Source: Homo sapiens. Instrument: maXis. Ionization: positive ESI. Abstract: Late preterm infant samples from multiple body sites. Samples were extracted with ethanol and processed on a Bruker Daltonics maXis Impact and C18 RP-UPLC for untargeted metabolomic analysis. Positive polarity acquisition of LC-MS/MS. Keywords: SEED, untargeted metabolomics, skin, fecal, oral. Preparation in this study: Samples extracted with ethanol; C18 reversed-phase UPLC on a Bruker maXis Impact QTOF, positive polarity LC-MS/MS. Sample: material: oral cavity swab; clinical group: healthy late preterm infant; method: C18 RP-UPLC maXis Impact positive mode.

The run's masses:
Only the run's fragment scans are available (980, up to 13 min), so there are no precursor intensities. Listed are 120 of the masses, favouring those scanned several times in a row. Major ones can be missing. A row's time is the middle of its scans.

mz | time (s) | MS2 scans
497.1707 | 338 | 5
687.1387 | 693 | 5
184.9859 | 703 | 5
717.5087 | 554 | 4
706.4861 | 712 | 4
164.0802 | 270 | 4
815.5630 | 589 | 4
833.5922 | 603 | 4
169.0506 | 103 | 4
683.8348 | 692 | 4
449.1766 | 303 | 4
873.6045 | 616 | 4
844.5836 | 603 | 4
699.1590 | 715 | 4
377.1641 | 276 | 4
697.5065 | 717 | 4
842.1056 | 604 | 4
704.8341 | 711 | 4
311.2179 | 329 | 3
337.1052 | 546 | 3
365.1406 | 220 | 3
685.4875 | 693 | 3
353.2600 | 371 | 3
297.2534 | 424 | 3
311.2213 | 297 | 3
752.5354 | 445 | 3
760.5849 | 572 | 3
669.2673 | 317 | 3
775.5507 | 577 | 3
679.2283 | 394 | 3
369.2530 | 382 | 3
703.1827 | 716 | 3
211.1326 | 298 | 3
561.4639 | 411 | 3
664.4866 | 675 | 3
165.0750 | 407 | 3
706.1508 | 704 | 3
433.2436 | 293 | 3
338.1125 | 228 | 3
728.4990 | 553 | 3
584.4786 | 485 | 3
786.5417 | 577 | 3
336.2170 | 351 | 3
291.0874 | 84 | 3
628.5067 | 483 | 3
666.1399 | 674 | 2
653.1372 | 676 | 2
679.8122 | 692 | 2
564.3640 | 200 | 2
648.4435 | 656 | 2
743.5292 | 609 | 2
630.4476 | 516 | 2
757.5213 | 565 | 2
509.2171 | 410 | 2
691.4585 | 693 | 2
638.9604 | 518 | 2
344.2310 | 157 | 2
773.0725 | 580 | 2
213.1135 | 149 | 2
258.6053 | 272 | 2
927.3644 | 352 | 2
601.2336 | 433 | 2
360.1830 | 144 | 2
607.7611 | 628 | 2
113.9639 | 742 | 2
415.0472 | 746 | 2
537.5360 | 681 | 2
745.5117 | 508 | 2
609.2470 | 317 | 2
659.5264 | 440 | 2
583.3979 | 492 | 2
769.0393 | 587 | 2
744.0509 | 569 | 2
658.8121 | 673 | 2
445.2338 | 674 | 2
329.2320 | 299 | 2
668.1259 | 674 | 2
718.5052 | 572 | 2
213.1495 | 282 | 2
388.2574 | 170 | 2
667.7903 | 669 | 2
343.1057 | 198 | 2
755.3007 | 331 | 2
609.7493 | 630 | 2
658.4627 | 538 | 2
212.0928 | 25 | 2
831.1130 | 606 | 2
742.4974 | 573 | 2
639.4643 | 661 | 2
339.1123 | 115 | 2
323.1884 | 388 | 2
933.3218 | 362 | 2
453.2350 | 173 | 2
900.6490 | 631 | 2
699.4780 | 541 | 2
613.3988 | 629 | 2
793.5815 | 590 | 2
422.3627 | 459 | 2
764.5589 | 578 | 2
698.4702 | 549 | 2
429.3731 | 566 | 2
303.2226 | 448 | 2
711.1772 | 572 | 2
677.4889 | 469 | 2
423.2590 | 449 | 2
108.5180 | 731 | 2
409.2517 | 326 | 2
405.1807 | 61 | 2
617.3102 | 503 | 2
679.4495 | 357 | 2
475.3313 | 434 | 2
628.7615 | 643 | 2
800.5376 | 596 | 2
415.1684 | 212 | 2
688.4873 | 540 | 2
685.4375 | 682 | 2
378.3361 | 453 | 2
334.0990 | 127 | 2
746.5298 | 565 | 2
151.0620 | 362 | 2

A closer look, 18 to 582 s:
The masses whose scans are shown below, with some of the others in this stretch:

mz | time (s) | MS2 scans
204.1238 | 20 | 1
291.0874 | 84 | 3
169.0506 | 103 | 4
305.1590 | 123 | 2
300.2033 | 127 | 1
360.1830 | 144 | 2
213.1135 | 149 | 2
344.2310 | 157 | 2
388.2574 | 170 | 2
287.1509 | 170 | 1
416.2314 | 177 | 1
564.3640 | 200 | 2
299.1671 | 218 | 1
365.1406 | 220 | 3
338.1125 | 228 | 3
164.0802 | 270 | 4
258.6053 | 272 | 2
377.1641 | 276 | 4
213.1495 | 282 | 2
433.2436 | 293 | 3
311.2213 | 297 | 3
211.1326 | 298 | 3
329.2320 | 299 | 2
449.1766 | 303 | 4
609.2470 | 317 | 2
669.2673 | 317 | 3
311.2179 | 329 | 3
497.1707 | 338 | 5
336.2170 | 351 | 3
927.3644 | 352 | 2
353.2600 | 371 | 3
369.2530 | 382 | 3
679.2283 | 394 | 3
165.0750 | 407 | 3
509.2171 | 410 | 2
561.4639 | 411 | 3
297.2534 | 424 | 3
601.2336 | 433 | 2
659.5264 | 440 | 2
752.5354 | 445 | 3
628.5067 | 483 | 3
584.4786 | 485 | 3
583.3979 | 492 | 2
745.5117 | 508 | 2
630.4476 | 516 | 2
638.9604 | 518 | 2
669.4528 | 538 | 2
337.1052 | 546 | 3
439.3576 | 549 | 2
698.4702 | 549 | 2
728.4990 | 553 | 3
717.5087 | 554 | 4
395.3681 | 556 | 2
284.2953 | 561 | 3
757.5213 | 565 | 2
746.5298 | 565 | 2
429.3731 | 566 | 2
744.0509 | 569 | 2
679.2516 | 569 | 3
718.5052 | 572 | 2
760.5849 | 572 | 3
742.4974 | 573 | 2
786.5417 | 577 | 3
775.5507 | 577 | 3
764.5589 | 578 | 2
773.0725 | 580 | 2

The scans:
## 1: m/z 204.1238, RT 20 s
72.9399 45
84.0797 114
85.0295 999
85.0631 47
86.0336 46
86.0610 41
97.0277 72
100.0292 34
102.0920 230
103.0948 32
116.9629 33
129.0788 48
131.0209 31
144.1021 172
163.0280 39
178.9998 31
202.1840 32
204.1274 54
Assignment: Composition C9H18NO4+; not identified further. Confidence 1.00.
Annotated peaks:
144.1021: C7H14NO2+ loss of C2H4O2
102.0920: C5H12NO+ loss of C4H6O3
97.0277: C5H5O2+
86.0610: C4H8NO+ loss of C5H10O3
85.0295: C4H5O2+ loss of C5H13NO2
84.0797: C5H10N+ loss of C4H8O4

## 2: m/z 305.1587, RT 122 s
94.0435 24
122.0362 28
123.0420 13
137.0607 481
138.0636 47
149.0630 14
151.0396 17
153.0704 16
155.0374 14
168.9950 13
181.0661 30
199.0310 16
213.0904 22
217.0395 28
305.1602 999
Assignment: Likely Hexaethylene glycol, OCCOCCOCCOCCOCCOCCO (C12H26O7, [M+Na]+). This ion alone may not settle the call. Confidence 0.80.
Annotated peaks:
305.1602: precursor
137.0607: C8H9O2+

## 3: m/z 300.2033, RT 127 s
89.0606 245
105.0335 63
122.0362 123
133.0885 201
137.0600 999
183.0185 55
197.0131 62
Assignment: Comes out with scan 2, and together they fit one molecule, C12H26O7, as [M+Na]+ there and [M+NH4]+ here. That would make the ion C12H30NO7+.
Annotated peaks:
137.0600: C8H9O2+
105.0335: C7H5O+
89.0606: C4H9O2+

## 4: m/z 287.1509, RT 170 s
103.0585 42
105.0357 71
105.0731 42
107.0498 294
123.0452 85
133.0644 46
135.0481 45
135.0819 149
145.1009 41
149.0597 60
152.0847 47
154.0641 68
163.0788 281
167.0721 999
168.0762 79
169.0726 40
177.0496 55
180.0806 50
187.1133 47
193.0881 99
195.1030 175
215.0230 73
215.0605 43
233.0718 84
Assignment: C14H23O6+; most likely C14H22O6 as [M+H]+. No structure assigned. Confidence 0.92.
Chance of each structure for C14H22O6 [M+H]+:
COc1cc(CCCO)cc(OC)c1OC(CO)CO (0.28)
not listed (0.72)
Annotated peaks:
195.1030: C11H15O3+ loss of C3H8O3
193.0881: C11H13O3+
187.1133: C13H15O+
169.0726: C5H13O6+ loss of C9H10
167.0721: C9H11O3+ loss of C5H12O3
149.0597: C9H9O2+
145.1009: C11H13+
135.0819: C9H11O+ loss of C5H12O5
133.0644: C9H9O+
123.0452: C7H7O2+ loss of C7H16O4
107.0498: C7H7O+ loss of C7H16O5
105.0357: C7H5O+

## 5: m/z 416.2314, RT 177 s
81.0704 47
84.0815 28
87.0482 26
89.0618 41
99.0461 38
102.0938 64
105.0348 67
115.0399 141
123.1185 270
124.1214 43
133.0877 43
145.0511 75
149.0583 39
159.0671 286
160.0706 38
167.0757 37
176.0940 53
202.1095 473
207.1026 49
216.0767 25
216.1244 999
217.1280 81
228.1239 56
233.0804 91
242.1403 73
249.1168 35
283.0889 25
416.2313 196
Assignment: C20H34NO8+; most likely C20H33NO8 as [M+H]+. No structure assigned. Confidence 0.97.
Chance of each structure for C20H33NO8 [M+H]+:
COC(=O)CCC(=O)OCCN1C(C)(C)CC(OC(=O)CCC(=O)O)CC1(C)C (in silico) (0.17)
not listed (0.83)
Annotated peaks:
416.2313: precursor
242.1403: C12H20NO4+ loss of C8H14O4
228.1239: C11H18NO4+ loss of C9H16O4
216.1244: C10H18NO4+
207.1026: C12H15O3+
202.1095: C9H16NO4+
176.0940: C7H14NO4+
159.0671: C7H11O4+
145.0511: C6H9O4+
133.0877: C6H13O3+
123.1185: C9H15+
115.0399: C5H7O3+
105.0348: C7H5O+
102.0938: C5H12NO+
89.0618: C4H9O2+
81.0704: C6H9+

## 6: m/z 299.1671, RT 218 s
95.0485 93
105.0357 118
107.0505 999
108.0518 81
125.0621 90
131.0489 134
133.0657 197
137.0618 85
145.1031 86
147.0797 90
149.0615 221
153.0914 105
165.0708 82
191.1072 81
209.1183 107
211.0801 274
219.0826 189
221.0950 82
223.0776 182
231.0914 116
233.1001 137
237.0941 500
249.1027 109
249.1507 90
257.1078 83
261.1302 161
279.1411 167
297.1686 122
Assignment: Composition C19H23O3+; not identified further. Confidence 0.99. Class: Diarylheptanoids.
Annotated peaks:
249.1507: C15H21O3+ loss of C4H2
237.0941: C16H13O2+
233.1001: C17H13O+
221.0950: C16H13O+
219.0826: C16H11O+
209.1183: C12H17O3+ loss of C7H6
191.1072: C12H15O2+ loss of C7H8O
165.0708: C13H9+ loss of C6H14O3
153.0914: C9H13O2+ loss of C10H10O
149.0615: C9H9O2+ loss of C10H14O
147.0797: C10H11O+ loss of C9H12O2
145.1031: C11H13+ loss of C8H10O3
137.0618: C8H9O2+ loss of C11H14O
133.0657: C9H9O+ loss of C10H14O2
131.0489: C9H7O+ loss of C10H16O2
125.0621: C7H9O2+ loss of C12H14O
107.0505: C7H7O+ loss of C12H16O2
105.0357: C7H5O+ loss of C12H18O2
95.0485: C6H7O+

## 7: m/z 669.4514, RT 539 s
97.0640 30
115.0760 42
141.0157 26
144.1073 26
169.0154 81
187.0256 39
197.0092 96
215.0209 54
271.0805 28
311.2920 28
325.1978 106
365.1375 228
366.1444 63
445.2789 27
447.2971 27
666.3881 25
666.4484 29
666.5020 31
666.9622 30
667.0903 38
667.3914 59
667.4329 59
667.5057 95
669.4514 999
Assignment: Tentative composition C35H67NaO8P+. This ion alone may not settle the call.

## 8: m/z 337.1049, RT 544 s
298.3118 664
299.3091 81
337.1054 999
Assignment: Tentative composition C18H18NaO5+. This scan alone may not settle the call.

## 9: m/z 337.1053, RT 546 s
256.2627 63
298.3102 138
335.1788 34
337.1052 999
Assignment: Tentative composition C18H18NaO5+. This scan alone may not settle the call.

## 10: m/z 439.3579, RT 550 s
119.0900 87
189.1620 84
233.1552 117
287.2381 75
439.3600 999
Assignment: Tentative composition C30H47O2+. Confidence 0.71.
Chance of each structure for C30H46O2 [M+H]+:
CCC(C)(C)c1cc(C)c(COCCOCc2cc(C)c(C(C)(C)CC)cc2C)cc1C (0.23)
CC1CCC2(C)CCC3(C)C(=CC(=O)C4C5(C)CCC(=O)C(C)(C)C5CCC43C)C2C1C (0.06)
not listed (0.71)
Annotated peaks:
439.3600: precursor
287.2381: C20H31O+ loss of C10H16O
233.1552: C15H21O2+

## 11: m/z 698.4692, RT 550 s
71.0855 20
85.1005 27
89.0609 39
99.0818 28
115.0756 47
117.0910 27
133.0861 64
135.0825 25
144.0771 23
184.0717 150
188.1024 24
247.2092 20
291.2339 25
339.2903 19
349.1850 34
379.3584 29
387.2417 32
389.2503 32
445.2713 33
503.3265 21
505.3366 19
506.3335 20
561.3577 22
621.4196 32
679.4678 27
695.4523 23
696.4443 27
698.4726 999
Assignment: Tentative composition C38H69NO8P+. This scan alone may not settle the call. Confidence 0.66.
Annotated peaks:
698.4726: precursor
561.3577: C29H54O8P+ loss of C9H15N
505.3366: C26H50O7P+ loss of C12H19NO
445.2713: C23H42O6P+
379.3584: C25H47O2+
339.2903: C21H39O3+
291.2339: C19H31O2+
247.2092: C17H27O+
135.0825: C9H11O+
117.0910: C6H13O2+
115.0756: C6H11O2+
99.0818: C6H11O+
85.1005: C6H13+
71.0855: C5H11+

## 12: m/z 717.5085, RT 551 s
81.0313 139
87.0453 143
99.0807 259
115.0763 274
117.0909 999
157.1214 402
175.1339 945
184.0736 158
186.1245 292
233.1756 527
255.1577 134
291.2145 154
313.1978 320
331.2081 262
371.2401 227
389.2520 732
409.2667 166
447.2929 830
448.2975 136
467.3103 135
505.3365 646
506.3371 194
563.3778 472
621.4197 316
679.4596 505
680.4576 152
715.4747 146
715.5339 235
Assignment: Low-mass fragments fit 87.0453 C4H7O2+. Candidate ion formulas, none certain: C39H74O9P+ 0.44; C46H69O6+ 0.16. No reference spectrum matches.

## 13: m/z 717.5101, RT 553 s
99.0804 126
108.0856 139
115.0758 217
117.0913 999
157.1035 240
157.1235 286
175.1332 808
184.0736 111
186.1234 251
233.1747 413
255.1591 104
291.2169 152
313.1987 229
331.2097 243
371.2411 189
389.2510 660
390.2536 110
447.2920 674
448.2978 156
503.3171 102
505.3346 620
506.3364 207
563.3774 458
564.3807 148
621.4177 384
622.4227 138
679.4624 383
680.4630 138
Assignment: Candidate ion formulas, none certain: C46H69O6+ 0.22. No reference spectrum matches.

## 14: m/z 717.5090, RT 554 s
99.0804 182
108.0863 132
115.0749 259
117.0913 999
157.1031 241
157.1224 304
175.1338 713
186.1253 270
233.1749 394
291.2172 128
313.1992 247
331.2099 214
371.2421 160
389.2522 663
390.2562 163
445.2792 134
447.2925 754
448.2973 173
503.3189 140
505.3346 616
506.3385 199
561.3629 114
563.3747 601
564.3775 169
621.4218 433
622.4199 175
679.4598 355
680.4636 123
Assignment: Candidate ion formulas, none certain: C39H74O9P+ 0.36; C46H69O6+ 0.10. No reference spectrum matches.

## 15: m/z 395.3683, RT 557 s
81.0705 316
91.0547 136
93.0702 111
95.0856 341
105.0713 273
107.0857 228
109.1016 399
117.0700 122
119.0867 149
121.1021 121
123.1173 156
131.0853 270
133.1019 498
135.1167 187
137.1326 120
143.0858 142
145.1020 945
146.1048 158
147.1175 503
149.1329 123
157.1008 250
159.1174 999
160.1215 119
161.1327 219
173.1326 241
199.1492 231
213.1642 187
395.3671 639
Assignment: C29H47+; most likely C29H50O2 as [M+H-2H2O]+. No structure assigned. Confidence 0.90. Class: Steroids and steroid derivatives.
Annotated peaks:
395.3671: precursor
213.1642: C16H21+ loss of C13H26
199.1492: C15H19+ loss of C14H28
173.1326: C13H17+
161.1327: C12H17+
159.1174: C12H15+
157.1008: C12H13+
149.1329: C11H17+
147.1175: C11H15+
145.1020: C11H13+
143.0858: C11H11+
137.1326: C10H17+
135.1167: C10H15+
133.1019: C10H13+
131.0853: C10H11+
123.1173: C9H15+
121.1021: C9H13+
119.0867: C9H11+
117.0700: C9H9+
109.1016: C8H13+
107.0857: C8H11+
105.0713: C8H9+
95.0856: C7H11+
93.0702: C7H9+
91.0547: C7H7+
81.0705: C6H9+

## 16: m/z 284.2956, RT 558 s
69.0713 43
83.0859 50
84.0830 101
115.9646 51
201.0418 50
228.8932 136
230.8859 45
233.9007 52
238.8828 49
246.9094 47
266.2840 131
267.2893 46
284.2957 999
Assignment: C18H38NO+; most likely C18H37NO as [M+H]+. No structure assigned.

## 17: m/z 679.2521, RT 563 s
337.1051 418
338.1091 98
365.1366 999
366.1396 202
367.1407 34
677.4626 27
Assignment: Candidate ion formulas, none certain: C40H39O10+ 0.14. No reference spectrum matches.

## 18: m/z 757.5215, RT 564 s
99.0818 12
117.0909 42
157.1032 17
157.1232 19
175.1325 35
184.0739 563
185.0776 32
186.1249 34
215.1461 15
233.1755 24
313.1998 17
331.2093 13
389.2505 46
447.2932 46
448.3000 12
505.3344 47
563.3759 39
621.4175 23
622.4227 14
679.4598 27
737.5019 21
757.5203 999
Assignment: Tentative composition C42H75N2NaO6P+. This ion alone may not settle the call. Confidence 0.76.
Annotated peaks:
186.1249: C11H17NNa+
175.1325: C9H19O3+
117.0909: C6H13O2+

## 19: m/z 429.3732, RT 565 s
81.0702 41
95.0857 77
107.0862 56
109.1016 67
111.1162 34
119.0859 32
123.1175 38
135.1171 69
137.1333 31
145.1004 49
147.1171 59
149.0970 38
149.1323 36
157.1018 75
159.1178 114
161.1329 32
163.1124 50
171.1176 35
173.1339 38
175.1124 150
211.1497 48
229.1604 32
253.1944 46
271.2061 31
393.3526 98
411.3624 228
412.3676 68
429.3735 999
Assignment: Tentatively CCC(CCC(C)C1CCC2C3C(=O)C=C4CC(O)CCC4(C)C3CCC12C)C(C)C or a related isomer (C29H48O2, [M+H]+). Confidence 0.51. Class: Steroids and steroid derivatives.
Chance of each structure for C29H48O2 [M+H]+:
CCC(CCC(C)C1CCC2C3C(=O)C=C4CC(O)CCC4(C)C3CCC12C)C(C)C (0.24)
6alpha-hydroxystigmast-4-en-3-one, CCC(CCC(C)C1CCC2C3CC(O)C4=CC(=O)CCC4(C)C3CCC12C)C(C)C (0.10)
CCC(CCC(C)C1CCC2C3C(C=O)=C4CC(O)CCC4(C)C3CCC12C)C(C)C (0.05)
not listed (0.61)
Annotated peaks:
429.3735: precursor
411.3624: C29H47O+ loss of H2O
393.3526: C29H45+ loss of 2 H2O
271.2061: C19H27O+ loss of C10H22O
229.1604: C16H21O+
211.1497: C16H19+
175.1124: C12H15O+
173.1339: C13H17+
171.1176: C13H15+
163.1124: C11H15O+
161.1329: C12H17+
159.1178: C12H15+
157.1018: C12H13+
149.1323: C11H17+
149.0970: C10H13O+
147.1171: C11H15+
145.1004: C11H13+
137.1333: C10H17+
135.1171: C10H15+
123.1175: C9H15+
119.0859: C9H11+
111.1162: C8H15+
109.1016: C8H13+
107.0862: C8H11+
95.0857: C7H11+
81.0702: C6H9+

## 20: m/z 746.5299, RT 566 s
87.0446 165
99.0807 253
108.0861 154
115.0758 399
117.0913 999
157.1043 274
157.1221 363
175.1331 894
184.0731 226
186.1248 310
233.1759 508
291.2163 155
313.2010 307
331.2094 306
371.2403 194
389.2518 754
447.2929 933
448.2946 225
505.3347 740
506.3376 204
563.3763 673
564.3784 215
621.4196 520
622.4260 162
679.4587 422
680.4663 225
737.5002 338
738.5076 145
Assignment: Low-mass fragments fit 87.0446 C4H7O2+. Candidate ion formulas, none certain: C40H77NO9P+ 0.13. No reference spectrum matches.

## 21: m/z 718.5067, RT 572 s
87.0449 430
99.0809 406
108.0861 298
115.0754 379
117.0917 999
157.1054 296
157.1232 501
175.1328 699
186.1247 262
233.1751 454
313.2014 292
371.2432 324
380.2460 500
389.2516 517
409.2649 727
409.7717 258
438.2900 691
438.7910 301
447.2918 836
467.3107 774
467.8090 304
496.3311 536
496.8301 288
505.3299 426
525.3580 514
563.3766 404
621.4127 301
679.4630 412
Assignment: Low-mass fragments fit 87.0449 C4H7O2+. Candidate ion formulas, none certain: C38H73NO9P+ 0.08. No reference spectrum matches.

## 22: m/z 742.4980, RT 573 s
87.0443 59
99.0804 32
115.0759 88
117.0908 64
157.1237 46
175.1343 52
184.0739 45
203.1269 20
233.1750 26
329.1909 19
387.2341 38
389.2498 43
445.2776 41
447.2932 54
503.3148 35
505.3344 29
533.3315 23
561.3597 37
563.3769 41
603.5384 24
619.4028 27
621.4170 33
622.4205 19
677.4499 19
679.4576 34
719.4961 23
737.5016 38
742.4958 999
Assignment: Low-mass fragments fit 87.0443 C4H7O2+. Candidate ion formulas, none certain: C40H73NO9P+ 0.12. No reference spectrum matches.

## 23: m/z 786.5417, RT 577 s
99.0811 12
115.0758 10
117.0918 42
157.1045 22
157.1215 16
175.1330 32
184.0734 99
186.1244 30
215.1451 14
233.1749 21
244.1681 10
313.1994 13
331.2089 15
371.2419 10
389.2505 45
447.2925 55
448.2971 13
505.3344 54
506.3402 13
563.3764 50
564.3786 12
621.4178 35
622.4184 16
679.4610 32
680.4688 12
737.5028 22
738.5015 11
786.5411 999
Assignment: Tentative composition C44H78NNaO7P+. This ion alone may not settle the call. Confidence 0.80.
Annotated peaks:
786.5411: precursor
233.1749: C12H25O4+
215.1451: C15H19O+
186.1244: C11H17NNa+
175.1330: C9H19O3+
157.1215: C9H17O2+
117.0918: C6H13O2+
115.0758: C6H11O2+
99.0811: C6H11O+

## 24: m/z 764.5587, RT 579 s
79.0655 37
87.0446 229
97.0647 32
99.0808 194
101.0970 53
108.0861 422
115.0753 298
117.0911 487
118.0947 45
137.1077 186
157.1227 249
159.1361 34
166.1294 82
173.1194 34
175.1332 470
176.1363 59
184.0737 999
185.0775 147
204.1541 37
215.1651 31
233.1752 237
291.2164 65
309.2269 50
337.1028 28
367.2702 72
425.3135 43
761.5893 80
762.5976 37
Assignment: [M+H]+ of PC O-36:6, C44H78NO7P (rule-based lipid annotation).
Annotated peaks:
233.1752: C12H25O4+
184.0737: C5H15NO4P+
175.1332: C9H19O3+
157.1227: C9H17O2+
117.0911: C6H13O2+
115.0753: C6H11O2+
101.0970: C6H13O+
99.0808: C6H11O+
87.0446: C4H7O2+

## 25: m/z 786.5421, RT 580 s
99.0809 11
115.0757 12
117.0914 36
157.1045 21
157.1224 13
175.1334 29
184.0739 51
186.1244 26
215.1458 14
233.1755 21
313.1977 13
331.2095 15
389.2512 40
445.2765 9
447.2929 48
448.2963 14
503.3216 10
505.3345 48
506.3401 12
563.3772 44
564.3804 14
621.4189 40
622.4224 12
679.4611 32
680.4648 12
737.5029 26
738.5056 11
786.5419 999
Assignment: Comes out with scan 24, and together they fit one molecule, C44H78NO7P, as [M+H]+ there and [M+Na]+ here. So this ion is probably C44H78NNaO7P+.
Annotated peaks:
786.5419: precursor
503.3216: C26H48O7P+
233.1755: C12H25O4+
215.1458: C15H19O+
186.1244: C11H17NNa+
175.1334: C9H19O3+
157.1224: C9H17O2+
117.0914: C6H13O2+
115.0757: C6H11O2+
99.0809: C6H11O+

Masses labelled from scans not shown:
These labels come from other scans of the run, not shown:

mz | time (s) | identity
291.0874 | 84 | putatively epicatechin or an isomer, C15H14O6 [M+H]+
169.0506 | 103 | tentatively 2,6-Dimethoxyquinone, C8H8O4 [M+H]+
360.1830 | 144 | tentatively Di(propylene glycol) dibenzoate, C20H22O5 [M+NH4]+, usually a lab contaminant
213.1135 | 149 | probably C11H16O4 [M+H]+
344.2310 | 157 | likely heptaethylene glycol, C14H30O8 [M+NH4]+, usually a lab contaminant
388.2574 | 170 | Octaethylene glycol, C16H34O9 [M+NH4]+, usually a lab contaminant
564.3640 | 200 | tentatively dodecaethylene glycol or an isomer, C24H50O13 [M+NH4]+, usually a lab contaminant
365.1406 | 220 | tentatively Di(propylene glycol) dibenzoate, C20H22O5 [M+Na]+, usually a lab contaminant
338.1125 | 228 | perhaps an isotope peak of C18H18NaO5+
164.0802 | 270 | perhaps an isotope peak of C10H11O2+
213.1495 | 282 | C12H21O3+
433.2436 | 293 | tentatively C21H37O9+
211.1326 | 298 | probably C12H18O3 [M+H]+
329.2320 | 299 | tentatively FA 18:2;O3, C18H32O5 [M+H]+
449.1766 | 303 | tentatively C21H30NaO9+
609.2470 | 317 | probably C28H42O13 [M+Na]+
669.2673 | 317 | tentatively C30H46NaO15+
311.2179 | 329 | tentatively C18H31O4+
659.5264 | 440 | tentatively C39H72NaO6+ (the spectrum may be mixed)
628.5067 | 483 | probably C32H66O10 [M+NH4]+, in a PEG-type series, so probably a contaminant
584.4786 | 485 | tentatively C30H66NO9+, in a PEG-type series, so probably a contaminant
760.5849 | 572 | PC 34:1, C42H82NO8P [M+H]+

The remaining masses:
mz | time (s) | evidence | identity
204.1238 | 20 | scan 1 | C9H18NO4+
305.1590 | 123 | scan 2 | likely Hexaethylene glycol, C12H26O7 [M+Na]+, usually a lab contaminant
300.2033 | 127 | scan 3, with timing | probably [M+NH4]+ of the molecule that gives 305.1590 (likely Hexaethylene glycol), usually a lab contaminant
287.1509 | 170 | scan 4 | probably C14H22O6 [M+H]+
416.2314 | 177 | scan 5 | probably C20H33NO8 [M+H]+
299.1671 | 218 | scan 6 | C19H23O3+
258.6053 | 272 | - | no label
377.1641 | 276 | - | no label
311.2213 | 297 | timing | probably [M+H-H2O]+ of the molecule that gives 329.2320 (tentatively FA 18:2;O3)
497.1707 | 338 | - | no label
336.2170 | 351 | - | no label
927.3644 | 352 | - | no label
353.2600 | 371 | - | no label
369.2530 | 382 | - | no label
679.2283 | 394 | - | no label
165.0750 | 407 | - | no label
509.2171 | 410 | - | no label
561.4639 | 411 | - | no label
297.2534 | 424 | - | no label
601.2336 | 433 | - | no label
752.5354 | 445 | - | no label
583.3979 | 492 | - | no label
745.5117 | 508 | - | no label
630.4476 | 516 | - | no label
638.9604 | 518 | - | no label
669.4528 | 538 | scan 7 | tentatively C35H67NaO8P+
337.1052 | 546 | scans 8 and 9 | tentatively C18H18NaO5+
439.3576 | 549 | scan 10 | tentatively C30H47O2+
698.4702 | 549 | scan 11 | tentatively C38H69NO8P+
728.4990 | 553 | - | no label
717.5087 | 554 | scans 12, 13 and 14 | no label
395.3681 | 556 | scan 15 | probably C29H50O2 [M+H-2H2O]+
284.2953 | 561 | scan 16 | probably C18H37NO [M+H]+
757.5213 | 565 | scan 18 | tentatively C42H75N2NaO6P+
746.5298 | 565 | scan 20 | no label
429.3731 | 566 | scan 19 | tentatively CCC(CCC(C)C1CCC2C3C(=O)C=C4CC(O)CCC4(C)C3CCC12C)C(C)C or an isomer, C29H48O2 [M+H]+
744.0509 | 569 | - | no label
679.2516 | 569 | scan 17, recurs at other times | no label (perhaps background, or a peak's tail)
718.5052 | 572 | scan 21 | no label
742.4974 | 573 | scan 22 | no label
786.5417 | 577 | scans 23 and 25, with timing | probably [M+Na]+ of the molecule that gives 764.5589 (PC O-36:6)
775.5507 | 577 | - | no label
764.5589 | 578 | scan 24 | PC O-36:6, C44H78NO7P [M+H]+
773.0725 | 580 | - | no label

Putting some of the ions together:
- At 123 s, 2 masses probably come from one molecule, likely Hexaethylene glycol (C12H26O7), usually a lab contaminant: 305.1590 [M+Na]+ and 300.2033 [M+NH4]+.
- At 299 s, 2 masses probably come from one molecule, tentatively FA 18:2;O3 (C18H32O5): 329.2320 [M+H]+ and 311.2213 [M+H-H2O]+.
- At 578 s, 2 masses probably come from one molecule, PC O-36:6 (C44H78NO7P): 764.5589 [M+H]+ and 786.5417 [M+Na]+.